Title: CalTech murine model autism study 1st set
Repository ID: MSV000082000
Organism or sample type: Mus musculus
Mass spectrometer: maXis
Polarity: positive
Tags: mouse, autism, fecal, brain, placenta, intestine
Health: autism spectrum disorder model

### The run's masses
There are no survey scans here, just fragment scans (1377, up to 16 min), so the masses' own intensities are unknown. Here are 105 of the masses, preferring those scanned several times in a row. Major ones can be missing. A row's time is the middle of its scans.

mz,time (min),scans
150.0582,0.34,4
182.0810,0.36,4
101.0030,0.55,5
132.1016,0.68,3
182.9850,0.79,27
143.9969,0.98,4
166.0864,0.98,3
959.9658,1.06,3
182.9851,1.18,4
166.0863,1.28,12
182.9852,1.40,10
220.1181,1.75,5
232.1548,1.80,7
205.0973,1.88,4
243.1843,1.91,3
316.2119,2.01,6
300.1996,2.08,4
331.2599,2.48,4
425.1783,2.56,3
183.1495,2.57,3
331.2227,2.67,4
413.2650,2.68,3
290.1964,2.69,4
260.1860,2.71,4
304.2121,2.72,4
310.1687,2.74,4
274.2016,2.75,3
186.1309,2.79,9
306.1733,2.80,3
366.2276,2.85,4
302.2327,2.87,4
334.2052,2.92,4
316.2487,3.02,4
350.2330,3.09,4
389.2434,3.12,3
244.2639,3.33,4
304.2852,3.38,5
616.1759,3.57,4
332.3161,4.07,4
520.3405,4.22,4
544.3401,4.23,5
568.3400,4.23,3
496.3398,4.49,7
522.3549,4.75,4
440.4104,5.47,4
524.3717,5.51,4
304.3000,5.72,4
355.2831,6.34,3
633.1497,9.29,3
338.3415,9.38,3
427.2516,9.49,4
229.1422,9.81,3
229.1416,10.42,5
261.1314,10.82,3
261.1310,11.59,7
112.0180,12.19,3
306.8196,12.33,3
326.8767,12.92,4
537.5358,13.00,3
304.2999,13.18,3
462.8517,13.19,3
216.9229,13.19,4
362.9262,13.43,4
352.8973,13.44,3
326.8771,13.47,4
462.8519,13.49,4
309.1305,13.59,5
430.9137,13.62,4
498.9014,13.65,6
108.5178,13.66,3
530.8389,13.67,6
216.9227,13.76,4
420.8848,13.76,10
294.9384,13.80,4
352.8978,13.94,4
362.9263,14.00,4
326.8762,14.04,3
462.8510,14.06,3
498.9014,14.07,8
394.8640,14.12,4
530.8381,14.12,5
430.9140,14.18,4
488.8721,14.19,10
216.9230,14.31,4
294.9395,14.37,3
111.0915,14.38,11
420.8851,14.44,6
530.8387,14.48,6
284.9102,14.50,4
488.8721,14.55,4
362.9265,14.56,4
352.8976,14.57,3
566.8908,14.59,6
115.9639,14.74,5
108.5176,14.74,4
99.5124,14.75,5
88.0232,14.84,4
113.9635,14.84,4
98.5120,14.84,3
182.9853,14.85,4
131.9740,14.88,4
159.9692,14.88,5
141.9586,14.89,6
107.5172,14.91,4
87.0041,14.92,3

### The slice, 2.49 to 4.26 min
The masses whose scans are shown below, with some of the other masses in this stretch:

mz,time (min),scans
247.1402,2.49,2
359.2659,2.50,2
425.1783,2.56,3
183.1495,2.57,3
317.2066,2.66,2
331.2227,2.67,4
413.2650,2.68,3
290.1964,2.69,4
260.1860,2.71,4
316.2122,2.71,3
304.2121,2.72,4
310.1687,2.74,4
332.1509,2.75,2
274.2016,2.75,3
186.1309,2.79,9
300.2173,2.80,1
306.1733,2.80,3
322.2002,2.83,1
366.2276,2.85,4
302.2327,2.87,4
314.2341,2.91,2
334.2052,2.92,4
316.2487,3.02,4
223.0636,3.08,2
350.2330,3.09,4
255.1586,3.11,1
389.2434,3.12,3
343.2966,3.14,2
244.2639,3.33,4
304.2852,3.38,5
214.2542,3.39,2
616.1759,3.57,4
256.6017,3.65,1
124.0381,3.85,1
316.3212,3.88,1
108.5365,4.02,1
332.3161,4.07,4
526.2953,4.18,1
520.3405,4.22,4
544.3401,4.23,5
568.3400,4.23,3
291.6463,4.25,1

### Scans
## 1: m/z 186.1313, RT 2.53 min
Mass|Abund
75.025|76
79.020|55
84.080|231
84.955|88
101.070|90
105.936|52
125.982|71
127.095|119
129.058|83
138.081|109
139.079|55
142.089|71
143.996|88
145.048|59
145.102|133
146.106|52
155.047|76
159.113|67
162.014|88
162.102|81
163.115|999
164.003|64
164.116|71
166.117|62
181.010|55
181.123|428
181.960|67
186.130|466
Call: No annotation.

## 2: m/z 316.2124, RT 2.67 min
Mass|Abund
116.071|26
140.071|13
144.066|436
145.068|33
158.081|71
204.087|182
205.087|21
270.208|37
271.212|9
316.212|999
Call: Ion C16H30NO5+, likely [M+H]+ of C16H29NO5; structure open.
Assigned peaks:
316.212 C16H30NO5+ (precursor)
204.087 C8H14NO5+
158.081 C7H12NO3+
144.066 C6H10NO3+
116.071 C5H10NO2+

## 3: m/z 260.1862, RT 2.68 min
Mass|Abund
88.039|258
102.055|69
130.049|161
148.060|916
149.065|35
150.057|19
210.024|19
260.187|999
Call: The ion is C13H26NO4+. Class: Carboxylic acids and derivatives.
Assigned peaks:
260.187 C13H26NO4+ (precursor)
148.060 C5H10NO4+
130.049 C5H8NO3+
102.055 C4H8NO2+
88.039 C3H6NO2+

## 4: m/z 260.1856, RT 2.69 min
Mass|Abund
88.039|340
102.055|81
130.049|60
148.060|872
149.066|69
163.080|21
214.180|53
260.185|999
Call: The ion is C13H26NO4+.
Assigned peaks:
260.185 C13H26NO4+ (precursor)
214.180 C12H24NO2+ (CH2O2 lost)
148.060 C5H10NO4+
130.049 C5H8NO3+
102.055 C4H8NO2+
88.039 C3H6NO2+

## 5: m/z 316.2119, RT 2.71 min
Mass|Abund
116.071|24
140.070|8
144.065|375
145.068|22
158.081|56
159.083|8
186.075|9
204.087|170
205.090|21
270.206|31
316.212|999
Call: Ion C16H30NO5+, likely [M+H]+ of C16H29NO5; structure open. Class: Carboxylic acids and derivatives.
Assigned peaks:
316.212 C16H30NO5+ (precursor)
270.206 C15H28NO3+ (CH2O2 lost)
204.087 C8H14NO5+
158.081 C7H12NO3+
144.065 C6H10NO3+
116.071 C5H10NO2+

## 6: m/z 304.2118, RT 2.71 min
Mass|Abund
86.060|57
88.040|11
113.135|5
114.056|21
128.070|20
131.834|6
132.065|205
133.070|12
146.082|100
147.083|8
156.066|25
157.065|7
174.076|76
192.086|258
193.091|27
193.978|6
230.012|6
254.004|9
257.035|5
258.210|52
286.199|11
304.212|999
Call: Ion C15H30NO5+, likely [M+H]+ of C15H29NO5; structure open. Class: Carboxylic acids and derivatives.
Assigned peaks:
304.212 C15H30NO5+ (precursor)
286.199 C15H28NO4+ (H2O lost)
192.086 C7H14NO5+
174.076 C7H12NO4+
156.066 C7H10NO3+
146.082 C6H12NO3+
132.065 C5H10NO3+
128.070 C6H10NO2+
114.056 C5H8NO2+
88.040 C3H6NO2+
86.060 C4H8NO+

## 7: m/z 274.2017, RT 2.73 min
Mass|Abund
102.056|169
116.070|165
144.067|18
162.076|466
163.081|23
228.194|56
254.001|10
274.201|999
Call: Ion C14H28NO4+, likely [M+H]+ of C14H27NO4; structure open.
Assigned peaks:
274.201 C14H28NO4+ (precursor)
228.194 C13H26NO2+ (CH2O2 lost)
162.076 C6H12NO4+
116.070 C5H10NO2+
102.056 C4H8NO2+

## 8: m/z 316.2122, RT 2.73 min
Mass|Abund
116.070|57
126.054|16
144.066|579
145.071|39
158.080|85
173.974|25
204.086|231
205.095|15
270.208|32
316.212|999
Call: Ion C16H30NO5+, likely [M+H]+ of C16H29NO5; structure open. Class: Carboxylic acids and derivatives.
Assigned peaks:
316.212 C16H30NO5+ (precursor)
204.086 C8H14NO5+
158.080 C7H12NO3+
144.066 C6H10NO3+
116.070 C5H10NO2+

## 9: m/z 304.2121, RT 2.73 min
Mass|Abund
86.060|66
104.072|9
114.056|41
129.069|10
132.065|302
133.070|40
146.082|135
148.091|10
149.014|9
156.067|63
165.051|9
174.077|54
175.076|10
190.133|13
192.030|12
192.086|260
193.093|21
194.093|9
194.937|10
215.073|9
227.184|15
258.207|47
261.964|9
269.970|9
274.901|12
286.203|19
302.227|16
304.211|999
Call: Ion C15H30NO5+, likely [M+H]+ of C15H29NO5; structure open.
Assigned peaks:
304.211 C15H30NO5+ (precursor)
258.207 C14H28NO3+ (CH2O2 lost)
192.086 C7H14NO5+
146.082 C6H12NO3+
132.065 C5H10NO3+
86.060 C4H8NO+

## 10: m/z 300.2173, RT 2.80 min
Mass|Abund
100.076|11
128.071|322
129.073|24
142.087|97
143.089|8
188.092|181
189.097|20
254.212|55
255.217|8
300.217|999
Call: Ion C16H30NO4+, likely [M+H]+ of C16H29NO4; structure open. Class: Carboxylic acids and derivatives.
Candidates for C16H29NO4 [M+H]+, with the chance of each:
4-(2-ethylhexoxy)-4-oxo-2-pyrrolidin-1-ylbutanoic acid, CCCCC(CC)COC(=O)CC(C(=O)O)N1CCCC1 0.22
CCCCC(CC)COC(=O)CCN1CCCC1C(=O)O (in silico) 0.08
not listed 0.70
Assigned peaks:
300.217 C16H30NO4+ (precursor)
254.212 C15H28NO2+ (CH2O2 lost)
188.092 C8H14NO4+
142.087 C7H12NO2+
128.071 C6H10NO2+

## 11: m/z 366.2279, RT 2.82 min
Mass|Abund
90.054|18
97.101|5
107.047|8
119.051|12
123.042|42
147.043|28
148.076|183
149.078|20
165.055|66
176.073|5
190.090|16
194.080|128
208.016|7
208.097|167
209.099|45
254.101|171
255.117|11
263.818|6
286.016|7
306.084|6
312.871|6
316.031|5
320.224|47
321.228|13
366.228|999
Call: Ion C20H32NO5+, likely [M+H]+ of C20H31NO5; structure open.
Assigned peaks:
366.228 C20H32NO5+ (precursor)
254.101 C12H16NO5+
208.097 C11H14NO3+
194.080 C10H12NO3+
165.055 C9H9O3+
148.076 C9H10NO+
147.043 C9H7O2+
123.042 C7H7O2+
90.054 C3H8NO2+

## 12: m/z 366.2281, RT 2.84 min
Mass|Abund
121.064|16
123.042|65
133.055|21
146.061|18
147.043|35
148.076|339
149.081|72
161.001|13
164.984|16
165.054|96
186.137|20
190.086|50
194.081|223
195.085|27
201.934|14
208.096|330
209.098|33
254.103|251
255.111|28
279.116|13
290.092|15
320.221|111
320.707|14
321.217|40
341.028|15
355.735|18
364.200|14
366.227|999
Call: Ion C20H32NO5+, likely [M+H]+ of C20H31NO5; structure open.
Assigned peaks:
366.227 C20H32NO5+ (precursor)
320.221 C19H30NO3+ (CH2O2 lost)
254.103 C12H16NO5+
208.096 C11H14NO3+
194.081 C10H12NO3+
190.086 C11H12NO2+
165.054 C9H9O3+
148.076 C9H10NO+
147.043 C9H7O2+
121.064 C8H9O+

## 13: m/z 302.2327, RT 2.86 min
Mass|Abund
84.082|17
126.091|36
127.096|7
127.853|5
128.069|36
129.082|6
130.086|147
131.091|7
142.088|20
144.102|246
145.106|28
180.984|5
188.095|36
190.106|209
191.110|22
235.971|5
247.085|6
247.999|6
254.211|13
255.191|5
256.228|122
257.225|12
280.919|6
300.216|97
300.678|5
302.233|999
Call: The ion is C16H32NO4+.
Assigned peaks:
302.233 C16H32NO4+ (precursor)
256.228 C15H30NO2+ (CH2O2 lost)
254.211 C15H28NO2+ (CH4O2 lost)
190.106 C8H16NO4+
144.102 C7H14NO2+
130.086 C6H12NO2+
128.069 C6H10NO2+
126.091 C7H12NO+

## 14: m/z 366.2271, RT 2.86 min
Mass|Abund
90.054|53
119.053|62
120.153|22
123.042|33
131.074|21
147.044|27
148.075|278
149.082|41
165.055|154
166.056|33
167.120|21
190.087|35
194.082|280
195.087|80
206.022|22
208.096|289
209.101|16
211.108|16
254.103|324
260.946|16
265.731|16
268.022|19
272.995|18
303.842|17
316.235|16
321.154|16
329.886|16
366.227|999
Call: Ion C20H32NO5+, likely [M+H]+ of C20H31NO5; structure open. Class: Carboxylic acids and derivatives.
Assigned peaks:
366.227 C20H32NO5+ (precursor)
254.103 C12H16NO5+
208.096 C11H14NO3+
194.082 C10H12NO3+
190.087 C11H12NO2+
165.055 C9H9O3+
149.082 C9H11NO+•
148.075 C9H10NO+
147.044 C9H7O2+
90.054 C3H8NO2+

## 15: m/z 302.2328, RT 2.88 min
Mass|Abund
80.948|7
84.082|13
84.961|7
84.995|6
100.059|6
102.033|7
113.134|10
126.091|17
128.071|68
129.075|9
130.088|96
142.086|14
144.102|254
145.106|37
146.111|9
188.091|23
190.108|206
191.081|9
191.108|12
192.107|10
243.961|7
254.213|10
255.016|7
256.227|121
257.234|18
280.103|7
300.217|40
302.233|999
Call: The ion is C16H32NO4+. Class: Carboxylic acids and derivatives.
Assigned peaks:
302.233 C16H32NO4+ (precursor)
256.227 C15H30NO2+ (CH2O2 lost)
190.108 C8H16NO4+
188.091 C8H14NO4+
144.102 C7H14NO2+
142.086 C7H12NO2+
128.071 C6H10NO2+
126.091 C7H12NO+

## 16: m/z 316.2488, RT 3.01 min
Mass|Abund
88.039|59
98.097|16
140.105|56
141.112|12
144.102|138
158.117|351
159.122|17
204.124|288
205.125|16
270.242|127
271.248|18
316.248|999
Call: The ion is C17H34NO4+.
Assigned peaks:
316.248 C17H34NO4+ (precursor)
270.242 C16H32NO2+ (CH2O2 lost)
158.117 C8H16NO2+
144.102 C7H14NO2+
140.105 C8H14NO+
98.097 C6H12N+
88.039 C3H6NO2+

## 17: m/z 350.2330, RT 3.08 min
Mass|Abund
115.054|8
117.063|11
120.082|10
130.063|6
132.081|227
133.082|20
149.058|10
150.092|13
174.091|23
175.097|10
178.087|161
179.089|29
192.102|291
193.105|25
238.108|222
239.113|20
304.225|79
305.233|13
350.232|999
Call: Ion C20H32NO4+, likely [M+H]+ of C20H31NO4; structure open.
Candidates for C20H31NO4 [M+H]+, with the chance of each:
CCCCC(CC)COC(=O)CCNC(Cc1ccccc1)C(=O)O (in silico) 0.16
not listed 0.84
Assigned peaks:
350.232 C20H32NO4+ (precursor)
304.225 C19H30NO2+ (CH2O2 lost)
238.108 C12H16NO4+
192.102 C11H14NO2+
174.091 C11H12NO+
150.092 C9H12NO+
132.081 C9H10N+

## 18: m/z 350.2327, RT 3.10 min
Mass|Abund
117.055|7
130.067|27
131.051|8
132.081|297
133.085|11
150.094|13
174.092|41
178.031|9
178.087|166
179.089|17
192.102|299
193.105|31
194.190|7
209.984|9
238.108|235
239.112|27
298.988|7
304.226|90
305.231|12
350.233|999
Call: Ion C20H32NO4+, likely [M+H]+ of C20H31NO4; structure open.
Candidates for C20H31NO4 [M+H]+, with the chance of each:
CCCCC(CC)COC(=O)CCNC(Cc1ccccc1)C(=O)O (in silico) 0.16
not listed 0.84
Assigned peaks:
350.233 C20H32NO4+ (precursor)
304.226 C19H30NO2+ (CH2O2 lost)
238.108 C12H16NO4+
192.102 C11H14NO2+
178.087 C10H12NO2+
132.081 C9H10N+

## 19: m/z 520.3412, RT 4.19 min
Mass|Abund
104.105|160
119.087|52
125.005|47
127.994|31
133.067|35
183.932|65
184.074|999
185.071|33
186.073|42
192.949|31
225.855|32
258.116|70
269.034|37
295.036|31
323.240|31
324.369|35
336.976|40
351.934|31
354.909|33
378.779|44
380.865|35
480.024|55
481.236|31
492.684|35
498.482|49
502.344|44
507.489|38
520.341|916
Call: LPC 18:2, C26H50NO7P, [M+H]+; lysophosphatidylcholine by its class-specific fragments.

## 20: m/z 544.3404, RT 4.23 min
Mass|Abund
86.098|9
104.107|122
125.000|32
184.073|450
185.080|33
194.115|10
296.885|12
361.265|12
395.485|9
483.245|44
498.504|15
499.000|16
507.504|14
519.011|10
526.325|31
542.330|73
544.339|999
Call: LPC 20:4, C28H50NO7P, [M+H]+; lysophosphatidylcholine by its class-specific fragments.
Assigned peaks:
544.339 C28H51NO7P+ (precursor)
526.325 C28H49NO6P+ (H2O lost)
184.073 C5H15NO4P+
125.000 C2H6O4P+
104.107 C5H14NO+

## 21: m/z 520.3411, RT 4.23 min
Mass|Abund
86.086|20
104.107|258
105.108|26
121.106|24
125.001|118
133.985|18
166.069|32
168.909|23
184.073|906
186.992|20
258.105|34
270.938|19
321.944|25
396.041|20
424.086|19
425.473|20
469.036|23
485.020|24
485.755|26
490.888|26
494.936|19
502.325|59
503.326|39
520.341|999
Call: LPC 18:2, C26H50NO7P, [M+H]+; lysophosphatidylcholine by its class-specific fragments.
Assigned peaks:
520.341 C26H51NO7P+ (precursor)
502.325 C26H49NO6P+ (H2O lost)
184.073 C5H15NO4P+
104.107 C5H14NO+

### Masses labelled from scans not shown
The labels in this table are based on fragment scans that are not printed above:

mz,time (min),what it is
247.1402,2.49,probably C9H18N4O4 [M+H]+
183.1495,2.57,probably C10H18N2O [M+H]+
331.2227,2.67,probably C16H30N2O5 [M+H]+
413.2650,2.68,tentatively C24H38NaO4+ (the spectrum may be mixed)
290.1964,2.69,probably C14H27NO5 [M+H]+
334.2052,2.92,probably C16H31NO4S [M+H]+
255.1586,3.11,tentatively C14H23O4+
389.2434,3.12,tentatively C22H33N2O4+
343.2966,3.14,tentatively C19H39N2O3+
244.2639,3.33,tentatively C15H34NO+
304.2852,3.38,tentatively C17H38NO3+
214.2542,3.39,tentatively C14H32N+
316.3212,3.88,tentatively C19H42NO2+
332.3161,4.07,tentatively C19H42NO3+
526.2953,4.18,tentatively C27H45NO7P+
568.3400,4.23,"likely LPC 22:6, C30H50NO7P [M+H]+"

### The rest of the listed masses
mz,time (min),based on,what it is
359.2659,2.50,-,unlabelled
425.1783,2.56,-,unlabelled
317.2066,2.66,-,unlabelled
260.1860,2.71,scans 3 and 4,C13H26NO4+
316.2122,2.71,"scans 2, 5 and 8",probably C16H29NO5 [M+H]+
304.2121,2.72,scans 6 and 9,probably C15H29NO5 [M+H]+
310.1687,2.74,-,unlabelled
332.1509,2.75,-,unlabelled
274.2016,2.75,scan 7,probably C14H27NO4 [M+H]+
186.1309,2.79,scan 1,unlabelled
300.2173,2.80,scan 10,probably C16H29NO4 [M+H]+
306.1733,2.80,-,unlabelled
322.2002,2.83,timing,probably [M+Na]+ of the molecule that gives 300.2173 (C16H29NO4)
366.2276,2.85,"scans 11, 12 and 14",probably C20H31NO5 [M+H]+
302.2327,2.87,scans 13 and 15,C16H32NO4+
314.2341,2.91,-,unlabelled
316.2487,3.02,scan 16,C17H34NO4+
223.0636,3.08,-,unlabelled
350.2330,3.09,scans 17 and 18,probably C20H31NO4 [M+H]+
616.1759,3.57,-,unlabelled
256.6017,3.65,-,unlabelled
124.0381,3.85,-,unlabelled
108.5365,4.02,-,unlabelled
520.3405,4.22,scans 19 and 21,"LPC 18:2, C26H50NO7P [M+H]+"
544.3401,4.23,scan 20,"LPC 20:4, C28H50NO7P [M+H]+"
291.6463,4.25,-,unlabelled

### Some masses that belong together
- At 2.80 min, 2 masses probably come from one molecule, C16H29NO4: 300.2173 [M+H]+ and 322.2002 [M+Na]+.